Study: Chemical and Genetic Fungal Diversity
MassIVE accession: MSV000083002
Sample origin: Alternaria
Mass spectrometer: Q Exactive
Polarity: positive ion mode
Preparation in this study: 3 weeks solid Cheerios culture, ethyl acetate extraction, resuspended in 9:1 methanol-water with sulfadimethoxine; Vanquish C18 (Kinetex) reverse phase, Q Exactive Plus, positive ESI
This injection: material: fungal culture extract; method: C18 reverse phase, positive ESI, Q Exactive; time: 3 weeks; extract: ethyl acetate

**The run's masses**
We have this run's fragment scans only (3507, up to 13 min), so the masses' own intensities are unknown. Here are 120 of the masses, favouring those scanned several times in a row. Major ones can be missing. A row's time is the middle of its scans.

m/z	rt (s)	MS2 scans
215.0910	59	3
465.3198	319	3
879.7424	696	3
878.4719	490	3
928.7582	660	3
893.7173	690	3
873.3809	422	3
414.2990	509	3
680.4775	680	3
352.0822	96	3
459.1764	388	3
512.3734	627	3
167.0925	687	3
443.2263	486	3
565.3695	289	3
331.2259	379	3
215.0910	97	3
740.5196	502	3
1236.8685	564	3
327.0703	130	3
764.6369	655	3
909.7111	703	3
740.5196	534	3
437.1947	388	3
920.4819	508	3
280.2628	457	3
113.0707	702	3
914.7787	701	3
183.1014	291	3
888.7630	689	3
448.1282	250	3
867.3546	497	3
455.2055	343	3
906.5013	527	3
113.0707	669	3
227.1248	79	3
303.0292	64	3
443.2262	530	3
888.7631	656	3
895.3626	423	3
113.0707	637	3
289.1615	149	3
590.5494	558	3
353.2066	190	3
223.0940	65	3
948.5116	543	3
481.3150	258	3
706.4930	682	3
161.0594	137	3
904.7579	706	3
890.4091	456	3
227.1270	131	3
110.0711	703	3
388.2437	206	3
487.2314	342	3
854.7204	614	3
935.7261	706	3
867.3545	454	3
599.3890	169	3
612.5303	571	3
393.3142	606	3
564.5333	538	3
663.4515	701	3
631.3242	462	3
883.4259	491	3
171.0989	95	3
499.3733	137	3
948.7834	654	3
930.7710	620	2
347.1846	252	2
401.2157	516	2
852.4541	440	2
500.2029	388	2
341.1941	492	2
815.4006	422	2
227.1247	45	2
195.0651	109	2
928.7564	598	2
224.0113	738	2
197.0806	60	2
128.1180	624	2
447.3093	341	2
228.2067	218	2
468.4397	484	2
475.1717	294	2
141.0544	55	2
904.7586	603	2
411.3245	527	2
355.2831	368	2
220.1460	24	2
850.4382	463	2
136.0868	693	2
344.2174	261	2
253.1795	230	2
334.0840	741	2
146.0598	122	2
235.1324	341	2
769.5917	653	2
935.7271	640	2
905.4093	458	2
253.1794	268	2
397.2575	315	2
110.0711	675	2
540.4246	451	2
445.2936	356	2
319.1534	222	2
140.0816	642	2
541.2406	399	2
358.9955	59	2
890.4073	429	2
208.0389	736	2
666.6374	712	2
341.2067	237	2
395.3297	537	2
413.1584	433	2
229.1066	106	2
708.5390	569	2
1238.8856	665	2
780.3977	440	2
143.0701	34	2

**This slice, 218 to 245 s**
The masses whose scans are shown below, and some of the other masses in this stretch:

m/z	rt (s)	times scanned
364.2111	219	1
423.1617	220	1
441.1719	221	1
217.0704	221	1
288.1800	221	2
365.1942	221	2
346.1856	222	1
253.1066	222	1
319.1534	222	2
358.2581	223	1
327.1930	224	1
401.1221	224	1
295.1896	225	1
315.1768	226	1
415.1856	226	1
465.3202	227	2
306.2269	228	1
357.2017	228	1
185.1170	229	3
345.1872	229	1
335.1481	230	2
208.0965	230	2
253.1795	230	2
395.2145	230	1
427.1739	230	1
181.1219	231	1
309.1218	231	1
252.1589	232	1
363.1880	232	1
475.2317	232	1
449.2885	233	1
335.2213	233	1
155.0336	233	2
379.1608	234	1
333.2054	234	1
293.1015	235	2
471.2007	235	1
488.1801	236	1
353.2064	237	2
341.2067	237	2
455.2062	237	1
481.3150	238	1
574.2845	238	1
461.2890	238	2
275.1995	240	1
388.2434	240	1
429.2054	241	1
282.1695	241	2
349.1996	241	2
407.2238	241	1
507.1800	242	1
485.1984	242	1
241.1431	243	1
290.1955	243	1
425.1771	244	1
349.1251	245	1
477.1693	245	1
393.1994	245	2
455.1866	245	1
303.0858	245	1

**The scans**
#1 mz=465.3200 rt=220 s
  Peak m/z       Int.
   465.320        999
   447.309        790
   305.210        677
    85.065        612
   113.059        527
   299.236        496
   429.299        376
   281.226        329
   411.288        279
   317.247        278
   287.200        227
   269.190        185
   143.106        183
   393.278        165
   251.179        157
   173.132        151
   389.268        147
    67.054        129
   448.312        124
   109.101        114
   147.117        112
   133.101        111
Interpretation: Composition C27H45O6+; not identified further. (p = 1.00). Likely class: Steroids and steroid derivatives.
Peak formulas, by exact mass: m/z 67.054 C5H7+ | m/z 85.065 C5H9O+ | m/z 109.101 C8H13+ | m/z 113.059 C6H9O2+ | m/z 133.101 C10H13+ | m/z 143.106 C8H15O2+ | m/z 147.117 C11H15+ | m/z 173.132 C13H17+ | m/z 251.179 C19H23+ | m/z 287.200 C19H27O2+ | m/z 299.236 C21H31O+ | m/z 305.210 C19H29O3+ | m/z 317.247 C21H33O2+ | m/z 389.268 C24H37O4+ (C3H8O2 lost) | m/z 393.278 C27H37O2+ | m/z 411.288 C27H39O3+ (3 H2O lost) | m/z 429.299 C27H41O4+ (2 H2O lost) | m/z 447.309 C27H43O5+ (H2O lost) | m/z 465.320 C27H45O6+ (precursor)

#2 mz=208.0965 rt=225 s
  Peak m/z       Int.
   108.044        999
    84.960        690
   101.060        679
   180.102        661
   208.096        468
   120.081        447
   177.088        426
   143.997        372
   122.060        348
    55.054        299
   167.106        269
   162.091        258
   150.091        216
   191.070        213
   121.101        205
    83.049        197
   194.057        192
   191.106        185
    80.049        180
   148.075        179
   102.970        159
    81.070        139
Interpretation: Composition C11H14NO3+; not identified further. (p = 0.98).
Peak formulas, by exact mass: m/z 55.054 C4H7+ | m/z 80.049 C5H6N+ | m/z 81.070 C6H9+ | m/z 83.049 C5H7O+ | m/z 101.060 C5H9O2+ | m/z 108.044 C6H6NO+ | m/z 120.081 C8H10N+ (C3H4O3 lost) | m/z 121.101 C9H13+ (C2HNO3 lost) | m/z 122.060 C7H8NO+ (C4H6O2 lost) | m/z 148.075 C9H10NO+ (C2H4O2 lost) | m/z 150.091 C9H12NO+ (C2H2O2 lost) | m/z 162.091 C10H12NO+ (CH2O2 lost) | m/z 180.102 C10H14NO2+ (CO lost) | m/z 191.070 C11H11O3+ (NH3 lost) | m/z 208.096 C11H14NO3+ (precursor)
Candidates for C11H15NO4 [M+H-H2O]+, with the chance of each: 5-[2-formyl-5-(hydroxymethyl)pyrrol-1-yl]pentanoic acid, O=Cc1ccc(CO)n1CCCCC(=O)O (in silico) (0.13) | not listed (0.87)

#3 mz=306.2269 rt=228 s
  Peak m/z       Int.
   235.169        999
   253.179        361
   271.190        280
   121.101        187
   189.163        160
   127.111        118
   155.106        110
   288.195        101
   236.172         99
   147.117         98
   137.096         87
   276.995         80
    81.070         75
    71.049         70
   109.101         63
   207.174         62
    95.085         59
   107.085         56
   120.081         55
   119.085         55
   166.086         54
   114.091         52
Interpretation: C15H32NO5+; most likely C15H28O5 as [M+NH4]+. No structure assigned. (p = 0.98).
Peak formulas, by exact mass: m/z 71.049 C4H7O+ | m/z 81.070 C6H9+ | m/z 95.085 C7H11+ | m/z 107.085 C8H11+ | m/z 109.101 C8H13+ | m/z 119.085 C9H11+ | m/z 121.101 C9H13+ | m/z 127.111 C8H15O+ | m/z 137.096 C9H13O+ | m/z 147.117 C11H15+ | m/z 155.106 C9H15O2+ | m/z 166.086 C9H12NO2+ | m/z 189.163 C14H21+ | m/z 207.174 C14H23O+ | m/z 235.169 C15H23O2+ | m/z 253.179 C15H25O3+ (2 H2O + NH3 lost) | m/z 271.190 C15H27O4+ (H2O + NH3 lost)

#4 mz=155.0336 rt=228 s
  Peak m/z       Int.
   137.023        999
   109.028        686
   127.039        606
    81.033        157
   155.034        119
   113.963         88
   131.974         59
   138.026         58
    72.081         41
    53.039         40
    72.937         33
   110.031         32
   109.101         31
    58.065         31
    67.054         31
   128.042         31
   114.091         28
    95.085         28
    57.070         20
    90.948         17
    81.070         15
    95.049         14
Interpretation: Composition C7H7O4+; not identified further. (p = 1.00).
Peak formulas, by exact mass: m/z 53.039 C4H5+ | m/z 81.033 C5H5O+ (C2H2O3 lost) | m/z 109.028 C6H5O2+ (CH2O2 lost) | m/z 127.039 C6H7O3+ (CO lost) | m/z 137.023 C7H5O3+ (H2O lost) | m/z 155.034 C7H7O4+ (precursor)

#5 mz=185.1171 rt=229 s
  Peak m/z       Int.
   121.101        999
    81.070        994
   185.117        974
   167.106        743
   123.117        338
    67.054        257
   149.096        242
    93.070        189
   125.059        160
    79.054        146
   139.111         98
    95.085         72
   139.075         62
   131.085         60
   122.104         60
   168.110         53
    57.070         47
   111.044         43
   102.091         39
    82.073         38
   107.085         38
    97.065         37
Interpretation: C10H17O3+; most likely C10H16O3 as [M+H]+. No structure assigned. (p = 0.94).
Peak formulas, by exact mass: m/z 57.070 C4H9+ | m/z 67.054 C5H7+ | m/z 79.054 C6H7+ | m/z 81.070 C6H9+ | m/z 93.070 C7H9+ (C3H8O3 lost) | m/z 95.085 C7H11+ (C3H6O3 lost) | m/z 111.044 C6H7O2+ (C4H10O lost) | m/z 121.101 C9H13+ (CH2O2 + H2O lost) | m/z 123.117 C9H15+ (CH2O3 lost) | m/z 125.059 C7H9O2+ (C3H8O lost) | m/z 131.085 C10H11+ (3 H2O lost) | m/z 139.075 C8H11O2+ (C2H6O lost) | m/z 139.111 C9H15O+ (CH2O2 lost) | m/z 149.096 C10H13O+ (2 H2O lost) | m/z 167.106 C10H15O2+ (H2O lost) | m/z 185.117 C10H17O3+ (precursor)

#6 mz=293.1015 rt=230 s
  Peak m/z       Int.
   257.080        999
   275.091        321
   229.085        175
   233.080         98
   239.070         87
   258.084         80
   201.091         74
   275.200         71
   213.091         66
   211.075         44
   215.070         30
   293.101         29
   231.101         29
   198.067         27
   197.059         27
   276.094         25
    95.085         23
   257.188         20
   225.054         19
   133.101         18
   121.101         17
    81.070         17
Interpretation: Level 3: C15H16O6 | [M+H]+ | Altenuene or isomer | COc1cc(O)c2c(c1)C1=CC(O)C(O)CC1(C)OC2=O.
Peak formulas, by exact mass: m/z 197.059 C13H9O2+ | m/z 201.091 C13H13O2+ (C2H4O4 lost) | m/z 211.075 C14H11O2+ | m/z 213.091 C14H13O2+ (CH4O4 lost) | m/z 215.070 C13H11O3+ (C2H6O3 lost) | m/z 225.054 C14H9O3+ | m/z 229.085 C14H13O3+ (CH2O2 + H2O lost) | m/z 231.101 C14H15O3+ (CH2O3 lost) | m/z 239.070 C15H11O3+ (3 H2O lost) | m/z 257.080 C15H13O4+ (2 H2O lost) | m/z 275.091 C15H15O5+ (H2O lost) | m/z 293.101 C15H17O6+ (precursor)

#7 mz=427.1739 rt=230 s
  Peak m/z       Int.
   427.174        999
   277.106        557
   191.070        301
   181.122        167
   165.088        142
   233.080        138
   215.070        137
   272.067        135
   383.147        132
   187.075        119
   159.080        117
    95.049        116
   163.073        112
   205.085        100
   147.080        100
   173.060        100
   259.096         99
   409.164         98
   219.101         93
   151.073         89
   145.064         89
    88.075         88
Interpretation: Composition C24H27O7+; not identified further. (p = 0.94).
Peak formulas, by exact mass: m/z 95.049 C6H7O+ | m/z 145.064 C10H9O+ | m/z 147.080 C10H11O+ | m/z 159.080 C11H11O+ | m/z 173.060 C11H9O2+ | m/z 181.122 C11H17O2+ | m/z 187.075 C12H11O2+ | m/z 191.070 C11H11O3+ | m/z 205.085 C12H13O3+ | m/z 215.070 C13H11O3+ | m/z 219.101 C13H15O3+ | m/z 233.080 C13H13O4+ | m/z 259.096 C15H15O4+ | m/z 272.067 C15H12O5+• | m/z 277.106 C15H17O5+ | m/z 383.147 C22H23O6+ (C2H4O lost) | m/z 409.164 C24H25O6+ (H2O lost) | m/z 427.174 C24H27O7+ (precursor)

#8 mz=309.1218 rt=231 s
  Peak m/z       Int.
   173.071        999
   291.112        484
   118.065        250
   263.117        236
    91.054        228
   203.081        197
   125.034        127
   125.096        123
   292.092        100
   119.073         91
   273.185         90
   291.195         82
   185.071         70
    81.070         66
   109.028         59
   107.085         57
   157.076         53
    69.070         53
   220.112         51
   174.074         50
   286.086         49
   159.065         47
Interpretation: Ion formula probably C18H17N2O3+. (p = 0.87).
Peak formulas, by exact mass: m/z 69.070 C5H9+ | m/z 81.070 C6H9+ | m/z 91.054 C7H7+ | m/z 107.085 C8H11+ | m/z 109.028 C6H5O2+ | m/z 118.065 C8H8N+ | m/z 125.034 C5H5N2O2+ | m/z 157.076 C10H9N2+ | m/z 173.071 C10H9N2O+ | m/z 185.071 C11H9N2O+ | m/z 203.081 C11H11N2O2+ | m/z 220.112 C16H14N+ (C2H3NO3 lost) | m/z 263.117 C17H15N2O+ (CH2O2 lost) | m/z 291.112 C18H15N2O2+ (H2O lost)

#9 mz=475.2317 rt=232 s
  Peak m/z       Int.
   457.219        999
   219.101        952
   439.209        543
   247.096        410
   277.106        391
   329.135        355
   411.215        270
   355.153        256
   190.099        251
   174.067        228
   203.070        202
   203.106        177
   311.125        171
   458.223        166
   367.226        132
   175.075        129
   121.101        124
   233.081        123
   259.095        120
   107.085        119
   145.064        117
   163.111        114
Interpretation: Composition C26H35O8+; not identified further. (p = 0.98).
Peak formulas, by exact mass: m/z 107.085 C8H11+ | m/z 121.101 C9H13+ | m/z 145.064 C10H9O+ | m/z 163.111 C11H15O+ | m/z 174.067 C11H10O2+• | m/z 175.075 C11H11O2+ | m/z 190.099 C12H14O2+• | m/z 203.070 C12H11O3+ | m/z 203.106 C13H15O2+ | m/z 219.101 C13H15O3+ | m/z 233.081 C13H13O4+ | m/z 247.096 C14H15O4+ | m/z 259.095 C15H15O4+ | m/z 277.106 C15H17O5+ | m/z 355.153 C21H23O5+ | m/z 367.226 C24H31O3+ | m/z 411.215 C25H31O5+ (CH2O2 + H2O lost) | m/z 457.219 C26H33O7+ (H2O lost)

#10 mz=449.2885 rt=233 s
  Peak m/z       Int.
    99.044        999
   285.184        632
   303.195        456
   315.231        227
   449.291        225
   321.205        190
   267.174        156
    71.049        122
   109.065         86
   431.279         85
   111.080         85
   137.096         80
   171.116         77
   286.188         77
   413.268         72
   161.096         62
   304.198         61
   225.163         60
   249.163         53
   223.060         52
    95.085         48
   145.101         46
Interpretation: Composition C26H41O6+; not identified further. (p = 0.98).
Peak formulas, by exact mass: m/z 71.049 C4H7O+ | m/z 95.085 C7H11+ | m/z 99.044 C5H7O2+ | m/z 109.065 C7H9O+ | m/z 111.080 C7H11O+ | m/z 137.096 C9H13O+ | m/z 145.101 C11H13+ | m/z 161.096 C11H13O+ | m/z 171.116 C13H15+ | m/z 223.060 C11H11O5+ | m/z 225.163 C17H21+ | m/z 285.184 C19H25O2+ | m/z 303.195 C19H27O3+ | m/z 315.231 C21H31O2+ | m/z 321.205 C19H29O4+ | m/z 413.268 C26H37O4+ (2 H2O lost) | m/z 431.279 C26H39O5+ (H2O lost) | m/z 449.291 C26H41O6+ (precursor)

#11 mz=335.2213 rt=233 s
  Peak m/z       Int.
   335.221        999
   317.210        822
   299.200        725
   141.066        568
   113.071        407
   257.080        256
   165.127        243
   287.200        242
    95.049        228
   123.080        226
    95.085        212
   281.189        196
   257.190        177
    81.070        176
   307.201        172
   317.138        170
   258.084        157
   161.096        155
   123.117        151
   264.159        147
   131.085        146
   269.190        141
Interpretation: Composition C20H31O4+; not identified further. (p = 1.00).
Peak formulas, by exact mass: m/z 81.070 C6H9+ | m/z 95.049 C6H7O+ | m/z 95.085 C7H11+ | m/z 123.080 C8H11O+ | m/z 123.117 C9H15+ | m/z 131.085 C10H11+ | m/z 161.096 C11H13O+ | m/z 165.127 C11H17O+ | m/z 257.190 C18H25O+ (C2H6O3 lost) | m/z 269.190 C19H25O+ | m/z 281.189 C20H25O+ (3 H2O lost) | m/z 287.200 C19H27O2+ (CH4O2 lost) | m/z 299.200 C20H27O2+ (2 H2O lost) | m/z 317.210 C20H29O3+ (H2O lost) | m/z 335.221 C20H31O4+ (precursor)

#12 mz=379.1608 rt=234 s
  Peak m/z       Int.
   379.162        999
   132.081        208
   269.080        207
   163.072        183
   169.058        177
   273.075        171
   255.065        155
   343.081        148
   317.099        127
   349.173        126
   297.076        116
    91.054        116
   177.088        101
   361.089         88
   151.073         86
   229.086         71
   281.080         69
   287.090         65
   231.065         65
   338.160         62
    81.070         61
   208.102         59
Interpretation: Small ions: 132.081 C9H10N+, 91.054 C7H7+, 81.070 C6H9+. Often a marker: 91.054 (benzyl or tropylium); isomers are possible.

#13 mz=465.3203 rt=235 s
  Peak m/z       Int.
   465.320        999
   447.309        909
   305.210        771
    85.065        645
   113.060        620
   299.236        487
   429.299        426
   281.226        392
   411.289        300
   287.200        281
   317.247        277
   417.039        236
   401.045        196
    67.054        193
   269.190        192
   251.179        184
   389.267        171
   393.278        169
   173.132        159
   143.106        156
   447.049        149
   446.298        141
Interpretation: Composition C27H45O6+; not identified further. (p = 1.00). Likely class: Steroids and steroid derivatives.
Peak formulas, by exact mass: m/z 67.054 C5H7+ | m/z 85.065 C5H9O+ | m/z 113.060 C6H9O2+ | m/z 143.106 C8H15O2+ | m/z 173.132 C13H17+ | m/z 251.179 C19H23+ | m/z 287.200 C19H27O2+ | m/z 299.236 C21H31O+ | m/z 305.210 C19H29O3+ | m/z 317.247 C21H33O2+ | m/z 389.267 C24H37O4+ (C3H8O2 lost) | m/z 393.278 C27H37O2+ | m/z 411.289 C27H39O3+ (3 H2O lost) | m/z 429.299 C27H41O4+ (2 H2O lost) | m/z 447.309 C27H43O5+ (H2O lost) | m/z 465.320 C27H45O6+ (precursor)

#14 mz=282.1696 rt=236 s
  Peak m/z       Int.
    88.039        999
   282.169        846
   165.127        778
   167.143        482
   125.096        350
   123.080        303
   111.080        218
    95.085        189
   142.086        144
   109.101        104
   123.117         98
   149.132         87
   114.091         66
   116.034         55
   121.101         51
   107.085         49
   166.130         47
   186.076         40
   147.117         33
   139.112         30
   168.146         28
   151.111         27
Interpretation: Composition C15H24NO4+; not identified further. (p = 0.99).
Peak formulas, by exact mass: m/z 88.039 C3H6NO2+ | m/z 95.085 C7H11+ | m/z 107.085 C8H11+ | m/z 109.101 C8H13+ | m/z 111.080 C7H11O+ | m/z 114.091 C6H12NO+ | m/z 116.034 C4H6NO3+ | m/z 121.101 C9H13+ | m/z 123.080 C8H11O+ | m/z 123.117 C9H15+ | m/z 125.096 C8H13O+ | m/z 142.086 C7H12NO2+ | m/z 149.132 C11H17+ | m/z 165.127 C11H17O+ | m/z 167.143 C11H19O+ | m/z 282.169 C15H24NO4+ (precursor)

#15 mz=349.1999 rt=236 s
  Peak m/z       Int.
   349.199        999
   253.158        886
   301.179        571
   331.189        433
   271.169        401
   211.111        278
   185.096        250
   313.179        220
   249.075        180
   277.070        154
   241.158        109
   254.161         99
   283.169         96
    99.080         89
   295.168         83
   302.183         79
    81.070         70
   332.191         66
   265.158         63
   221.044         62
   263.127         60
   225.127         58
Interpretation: Composition C20H29O5+; not identified further. (p = 1.00).
Peak formulas, by exact mass: m/z 81.070 C6H9+ | m/z 99.080 C6H11O+ | m/z 185.096 C13H13O+ | m/z 221.044 C11H9O5+ | m/z 241.158 C17H21O+ | m/z 249.075 C13H13O5+ | m/z 253.158 C18H21O+ | m/z 263.127 C15H19O4+ (C5H10O lost) | m/z 265.158 C19H21O+ | m/z 271.169 C18H23O2+ (C2H6O3 lost) | m/z 283.169 C19H23O2+ | m/z 295.168 C20H23O2+ (3 H2O lost) | m/z 301.179 C19H25O3+ (CH4O2 lost) | m/z 313.179 C20H25O3+ (2 H2O lost) | m/z 331.189 C20H27O4+ (H2O lost) | m/z 349.199 C20H29O5+ (precursor)

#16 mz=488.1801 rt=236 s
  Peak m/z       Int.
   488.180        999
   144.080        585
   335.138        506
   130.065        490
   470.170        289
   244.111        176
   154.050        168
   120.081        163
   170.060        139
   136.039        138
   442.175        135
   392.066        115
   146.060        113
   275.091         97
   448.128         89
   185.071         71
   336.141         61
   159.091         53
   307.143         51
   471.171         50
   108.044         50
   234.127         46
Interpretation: C27H26N3O6+; most likely C27H25N3O6 as [M+H]+. No structure assigned. (p = 0.98). Likely class: Carboxylic acids and derivatives.
Peak formulas, by exact mass: m/z 108.044 C6H6NO+ | m/z 120.081 C8H10N+ | m/z 130.065 C9H8N+ | m/z 136.039 C7H6NO2+ | m/z 144.080 C10H10N+ | m/z 146.060 C9H8NO+ | m/z 154.050 C7H8NO3+ | m/z 159.091 C10H11N2+ | m/z 170.060 C11H8NO+ | m/z 185.071 C11H9N2O+ | m/z 234.127 C17H16N+ | m/z 244.111 C18H14N+ | m/z 275.091 C15H15O5+ | m/z 307.143 C19H19N2O2+ | m/z 335.138 C20H19N2O3+ | m/z 442.175 C26H24N3O4+ (CH2O2 lost) | m/z 470.170 C27H24N3O5+ (H2O lost) | m/z 488.180 C27H26N3O6+ (precursor)

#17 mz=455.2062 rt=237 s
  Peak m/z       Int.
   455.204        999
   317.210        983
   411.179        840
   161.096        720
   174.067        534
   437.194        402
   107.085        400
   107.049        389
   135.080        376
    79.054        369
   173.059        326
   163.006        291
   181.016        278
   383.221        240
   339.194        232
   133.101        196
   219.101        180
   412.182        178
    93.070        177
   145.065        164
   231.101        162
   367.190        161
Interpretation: Composition C26H31O7+; not identified further. (p = 0.98).
Peak formulas, by exact mass: m/z 79.054 C6H7+ | m/z 93.070 C7H9+ | m/z 107.049 C7H7O+ | m/z 107.085 C8H11+ | m/z 133.101 C10H13+ | m/z 135.080 C9H11O+ | m/z 145.065 C10H9O+ | m/z 161.096 C11H13O+ | m/z 173.059 C11H9O2+ | m/z 174.067 C11H10O2+• | m/z 219.101 C13H15O3+ | m/z 231.101 C14H15O3+ | m/z 339.194 C22H27O3+ | m/z 367.190 C23H27O4+ (C3H4O3 lost) | m/z 383.221 C24H31O4+ (C2O3 lost) | m/z 411.179 C24H27O6+ (C2H4O lost) | m/z 437.194 C26H29O6+ (H2O lost) | m/z 455.204 C26H31O7+ (precursor)

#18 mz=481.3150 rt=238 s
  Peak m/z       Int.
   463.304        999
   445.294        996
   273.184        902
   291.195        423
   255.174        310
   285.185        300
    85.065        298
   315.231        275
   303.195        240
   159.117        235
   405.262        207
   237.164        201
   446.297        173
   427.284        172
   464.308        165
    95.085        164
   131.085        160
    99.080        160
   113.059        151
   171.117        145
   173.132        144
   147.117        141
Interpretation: Composition C27H45O7+; not identified further. (p = 1.00).
Peak formulas, by exact mass: m/z 85.065 C5H9O+ | m/z 95.085 C7H11+ | m/z 99.080 C6H11O+ | m/z 113.059 C6H9O2+ | m/z 131.085 C10H11+ | m/z 147.117 C11H15+ | m/z 159.117 C12H15+ | m/z 171.117 C13H15+ | m/z 173.132 C13H17+ | m/z 237.164 C18H21+ | m/z 255.174 C18H23O+ | m/z 273.184 C18H25O2+ | m/z 291.195 C18H27O3+ | m/z 303.195 C19H27O3+ | m/z 315.231 C21H31O2+ | m/z 405.262 C24H37O5+ (C3H8O2 lost) | m/z 427.284 C27H39O4+ (3 H2O lost) | m/z 445.294 C27H41O5+ (2 H2O lost) | m/z 463.304 C27H43O6+ (H2O lost)

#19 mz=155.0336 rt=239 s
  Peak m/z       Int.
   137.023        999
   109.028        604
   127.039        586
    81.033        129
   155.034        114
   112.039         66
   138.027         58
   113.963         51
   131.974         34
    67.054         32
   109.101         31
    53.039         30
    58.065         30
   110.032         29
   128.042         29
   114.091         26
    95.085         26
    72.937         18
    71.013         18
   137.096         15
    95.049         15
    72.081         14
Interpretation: C7H7O4+; most likely C7H6O4 as [M+H]+. No structure assigned. (p = 0.90).
Peak formulas, by exact mass: m/z 81.033 C5H5O+ (C2H2O3 lost) | m/z 109.028 C6H5O2+ (CH2O2 lost) | m/z 127.039 C6H7O3+ (CO lost) | m/z 137.023 C7H5O3+ (H2O lost) | m/z 155.034 C7H7O4+ (precursor)

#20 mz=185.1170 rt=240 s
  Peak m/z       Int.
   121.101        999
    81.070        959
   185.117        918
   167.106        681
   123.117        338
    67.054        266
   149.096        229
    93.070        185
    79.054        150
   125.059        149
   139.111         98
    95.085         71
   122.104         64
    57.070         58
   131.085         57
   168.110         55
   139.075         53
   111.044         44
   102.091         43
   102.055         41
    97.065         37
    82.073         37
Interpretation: Composition C10H17O3+; not identified further. (p = 1.00).
Peak formulas, by exact mass: m/z 57.070 C4H9+ | m/z 67.054 C5H7+ | m/z 79.054 C6H7+ | m/z 81.070 C6H9+ | m/z 93.070 C7H9+ (C3H8O3 lost) | m/z 95.085 C7H11+ (C3H6O3 lost) | m/z 111.044 C6H7O2+ (C4H10O lost) | m/z 121.101 C9H13+ (CH2O2 + H2O lost) | m/z 123.117 C9H15+ (CH2O3 lost) | m/z 125.059 C7H9O2+ (C3H8O lost) | m/z 131.085 C10H11+ (3 H2O lost) | m/z 139.075 C8H11O2+ (C2H6O lost) | m/z 139.111 C9H15O+ (CH2O2 lost) | m/z 149.096 C10H13O+ (2 H2O lost) | m/z 167.106 C10H15O2+ (H2O lost) | m/z 185.117 C10H17O3+ (precursor)

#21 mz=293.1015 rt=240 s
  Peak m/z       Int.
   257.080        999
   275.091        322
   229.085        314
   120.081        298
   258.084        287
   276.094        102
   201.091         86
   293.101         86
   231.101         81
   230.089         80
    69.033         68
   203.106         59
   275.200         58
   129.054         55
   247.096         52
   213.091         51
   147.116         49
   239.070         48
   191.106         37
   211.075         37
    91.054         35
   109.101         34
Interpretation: [M+H]+ of C15H16O6. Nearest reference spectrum Altenuene, COc1cc(O)c2c(c1)C1=CC(O)C(O)CC1(C)OC2=O; the fit is partial, so an isomer is as likely.
Peak formulas, by exact mass: m/z 191.106 C12H15O2+ | m/z 201.091 C13H13O2+ (C2H4O4 lost) | m/z 203.106 C13H15O2+ (C2H2O4 lost) | m/z 211.075 C14H11O2+ | m/z 213.091 C14H13O2+ (CH4O4 lost) | m/z 229.085 C14H13O3+ (CH2O2 + H2O lost) | m/z 231.101 C14H15O3+ (CH2O3 lost) | m/z 239.070 C15H11O3+ (3 H2O lost) | m/z 247.096 C14H15O4+ (CH2O2 lost) | m/z 257.080 C15H13O4+ (2 H2O lost) | m/z 275.091 C15H15O5+ (H2O lost) | m/z 293.101 C15H17O6+ (precursor)

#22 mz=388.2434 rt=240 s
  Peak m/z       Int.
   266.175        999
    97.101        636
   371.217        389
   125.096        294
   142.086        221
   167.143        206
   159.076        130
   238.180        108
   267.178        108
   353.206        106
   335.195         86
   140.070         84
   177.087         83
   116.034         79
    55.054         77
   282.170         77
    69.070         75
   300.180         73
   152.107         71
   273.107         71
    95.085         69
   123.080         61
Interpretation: C18H34N3O6+; most likely C18H30N2O6 as [M+NH4]+. No structure assigned. (p = 0.87).
Peak formulas, by exact mass: m/z 55.054 C4H7+ | m/z 69.070 C5H9+ | m/z 95.085 C7H11+ | m/z 97.101 C7H13+ | m/z 116.034 C4H6NO3+ | m/z 123.080 C8H11O+ | m/z 125.096 C8H13O+ | m/z 140.070 C7H10NO2+ | m/z 142.086 C7H12NO2+ | m/z 152.107 C9H14NO+ | m/z 159.076 C6H11N2O3+ | m/z 167.143 C11H19O+ | m/z 177.087 C6H13N2O4+ | m/z 238.180 C14H24NO2+ | m/z 266.175 C15H24NO3+ | m/z 273.107 C11H17N2O6+ | m/z 282.170 C15H24NO4+ | m/z 300.180 C15H26NO5+ (C3H8N2O lost) | m/z 335.195 C18H27N2O4+ (2 H2O + NH3 lost) | m/z 353.206 C18H29N2O5+ (H2O + NH3 lost) | m/z 371.217 C18H31N2O6+ (NH3 lost)

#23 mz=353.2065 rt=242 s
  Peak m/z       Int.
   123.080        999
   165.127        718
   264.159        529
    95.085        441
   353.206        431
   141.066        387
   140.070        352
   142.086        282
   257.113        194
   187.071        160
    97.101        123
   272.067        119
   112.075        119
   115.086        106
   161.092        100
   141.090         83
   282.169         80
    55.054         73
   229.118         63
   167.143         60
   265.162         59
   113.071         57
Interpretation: Elutes with scan 22, and the two masses fit one molecule, C18H30N2O6, as [M+NH4]+ there and [M+H-H2O]+ here. The ion is then C18H29N2O5+.
Peak formulas, by exact mass: m/z 55.054 C4H7+ | m/z 95.085 C7H11+ | m/z 97.101 C7H13+ | m/z 112.075 C6H10NO+ | m/z 113.071 C5H9N2O+ | m/z 115.086 C5H11N2O+ | m/z 123.080 C8H11O+ | m/z 140.070 C7H10NO2+ | m/z 141.066 C6H9N2O2+ | m/z 141.090 C8H13O2+ | m/z 142.086 C7H12NO2+ | m/z 161.092 C6H13N2O3+ | m/z 165.127 C11H17O+ | m/z 167.143 C11H19O+ | m/z 187.071 C7H11N2O4+ | m/z 229.118 C10H17N2O4+ | m/z 257.113 C11H17N2O5+ (C7H12 lost) | m/z 264.159 C15H22NO3+ (C3H7NO2 lost) | m/z 282.169 C15H24NO4+ (C3H5NO lost) | m/z 353.206 C18H29N2O5+ (precursor)

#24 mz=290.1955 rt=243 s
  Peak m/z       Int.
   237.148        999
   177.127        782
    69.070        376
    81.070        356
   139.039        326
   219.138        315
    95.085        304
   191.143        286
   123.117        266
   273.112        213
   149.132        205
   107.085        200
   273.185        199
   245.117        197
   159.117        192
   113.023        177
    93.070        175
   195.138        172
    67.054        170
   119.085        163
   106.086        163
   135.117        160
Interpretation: C14H28NO5+; most likely C14H24O5 as [M+NH4]+. No structure assigned. (p = 0.99).
Peak formulas, by exact mass: m/z 67.054 C5H7+ | m/z 69.070 C5H9+ | m/z 81.070 C6H9+ | m/z 93.070 C7H9+ | m/z 95.085 C7H11+ | m/z 107.085 C8H11+ | m/z 113.023 C5H5O3+ | m/z 119.085 C9H11+ | m/z 123.117 C9H15+ | m/z 135.117 C10H15+ | m/z 139.039 C7H7O3+ | m/z 149.132 C11H17+ | m/z 159.117 C12H15+ | m/z 177.127 C12H17O+ | m/z 191.143 C13H19O+ | m/z 195.138 C12H19O2+ | m/z 219.138 C14H19O2+ | m/z 237.148 C14H21O3+ (2 H2O + NH3 lost)

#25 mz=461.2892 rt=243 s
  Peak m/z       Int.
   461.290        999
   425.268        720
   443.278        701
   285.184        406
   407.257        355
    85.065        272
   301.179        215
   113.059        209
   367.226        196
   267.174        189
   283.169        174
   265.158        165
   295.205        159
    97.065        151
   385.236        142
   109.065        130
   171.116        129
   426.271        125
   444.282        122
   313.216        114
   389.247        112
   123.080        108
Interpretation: Composition C27H41O6+; not identified further. (p = 0.97).
Peak formulas, by exact mass: m/z 85.065 C5H9O+ | m/z 97.065 C6H9O+ | m/z 109.065 C7H9O+ | m/z 113.059 C6H9O2+ | m/z 123.080 C8H11O+ | m/z 171.116 C13H15+ | m/z 267.174 C19H23O+ | m/z 283.169 C19H23O2+ | m/z 285.184 C19H25O2+ | m/z 295.205 C21H27O+ | m/z 301.179 C19H25O3+ | m/z 313.216 C21H29O2+ | m/z 367.226 C24H31O3+ | m/z 385.236 C24H33O4+ (C3H8O2 lost) | m/z 389.247 C27H33O2+ | m/z 407.257 C27H35O3+ (3 H2O lost) | m/z 425.268 C27H37O4+ (2 H2O lost) | m/z 443.278 C27H39O5+ (H2O lost) | m/z 461.290 C27H41O6+ (precursor)

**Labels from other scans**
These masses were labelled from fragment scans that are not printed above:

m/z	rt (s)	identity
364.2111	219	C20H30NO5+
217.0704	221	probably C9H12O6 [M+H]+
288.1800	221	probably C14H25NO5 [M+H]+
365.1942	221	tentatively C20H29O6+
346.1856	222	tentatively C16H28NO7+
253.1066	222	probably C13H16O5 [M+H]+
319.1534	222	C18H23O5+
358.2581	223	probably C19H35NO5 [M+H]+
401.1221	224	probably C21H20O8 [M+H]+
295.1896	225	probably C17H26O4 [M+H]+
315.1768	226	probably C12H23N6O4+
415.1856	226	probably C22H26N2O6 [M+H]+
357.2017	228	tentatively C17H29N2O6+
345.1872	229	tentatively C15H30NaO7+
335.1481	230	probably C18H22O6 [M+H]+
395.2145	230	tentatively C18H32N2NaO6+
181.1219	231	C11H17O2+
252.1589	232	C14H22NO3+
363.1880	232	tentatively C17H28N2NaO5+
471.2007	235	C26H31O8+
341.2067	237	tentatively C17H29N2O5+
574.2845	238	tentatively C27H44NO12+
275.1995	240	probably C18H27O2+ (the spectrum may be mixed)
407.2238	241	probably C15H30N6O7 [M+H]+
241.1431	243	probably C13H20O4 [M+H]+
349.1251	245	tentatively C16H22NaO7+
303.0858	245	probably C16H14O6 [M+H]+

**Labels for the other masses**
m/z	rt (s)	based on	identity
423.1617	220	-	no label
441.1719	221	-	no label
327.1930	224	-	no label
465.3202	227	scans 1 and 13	C27H45O6+
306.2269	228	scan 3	probably C15H28O5 [M+NH4]+
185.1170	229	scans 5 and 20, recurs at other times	probably C10H16O3 [M+H]+ (perhaps background, or a peak's tail)
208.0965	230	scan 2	C11H14NO3+
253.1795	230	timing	probably [M+H-2H2O]+ of the molecule that gives 306.2269 (C15H28O5)
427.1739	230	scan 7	C24H27O7+
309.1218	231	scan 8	tentatively C18H17N2O3+
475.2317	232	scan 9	C26H35O8+
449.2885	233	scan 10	C26H41O6+
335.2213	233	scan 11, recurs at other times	C20H31O4+ (perhaps background, or a peak's tail)
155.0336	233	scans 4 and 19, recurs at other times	probably C7H6O4 [M+H]+ (perhaps background, or a peak's tail)
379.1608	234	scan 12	no label
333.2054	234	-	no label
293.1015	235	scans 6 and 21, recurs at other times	tentatively Altenuene or an isomer, C15H16O6 [M+H]+ (perhaps background, or a peak's tail)
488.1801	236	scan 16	probably C27H25N3O6 [M+H]+
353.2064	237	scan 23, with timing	probably [M+H-H2O]+ of the molecule that gives 388.2434 (C18H30N2O6)
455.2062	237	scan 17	C26H31O7+
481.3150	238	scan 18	C27H45O7+
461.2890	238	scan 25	C27H41O6+
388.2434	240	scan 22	probably C18H30N2O6 [M+NH4]+
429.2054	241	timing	probably [M+Na]+ of the molecule that gives 407.2238 (C15H30N6O7)
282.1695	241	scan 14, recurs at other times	C15H24NO4+ (perhaps background, or a peak's tail)
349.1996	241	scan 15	C20H29O5+
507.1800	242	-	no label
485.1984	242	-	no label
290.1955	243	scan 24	probably C14H24O5 [M+NH4]+
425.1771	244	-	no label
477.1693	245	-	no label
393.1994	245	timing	probably [M+Na]+ of the molecule that gives 388.2434 (C18H30N2O6)
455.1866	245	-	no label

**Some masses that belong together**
- At 228 s, 2 masses probably come from one molecule, C15H28O5: 306.2269 [M+NH4]+ and 253.1795 [M+H-2H2O]+.
- At 240 s, 3 masses probably come from one molecule, C18H30N2O6: 388.2434 [M+NH4]+, 393.1994 [M+Na]+ and 353.2064 [M+H-H2O]+.
- At 241 s, 2 masses probably come from one molecule, C15H30N6O7: 407.2238 [M+H]+ and 429.2054 [M+Na]+.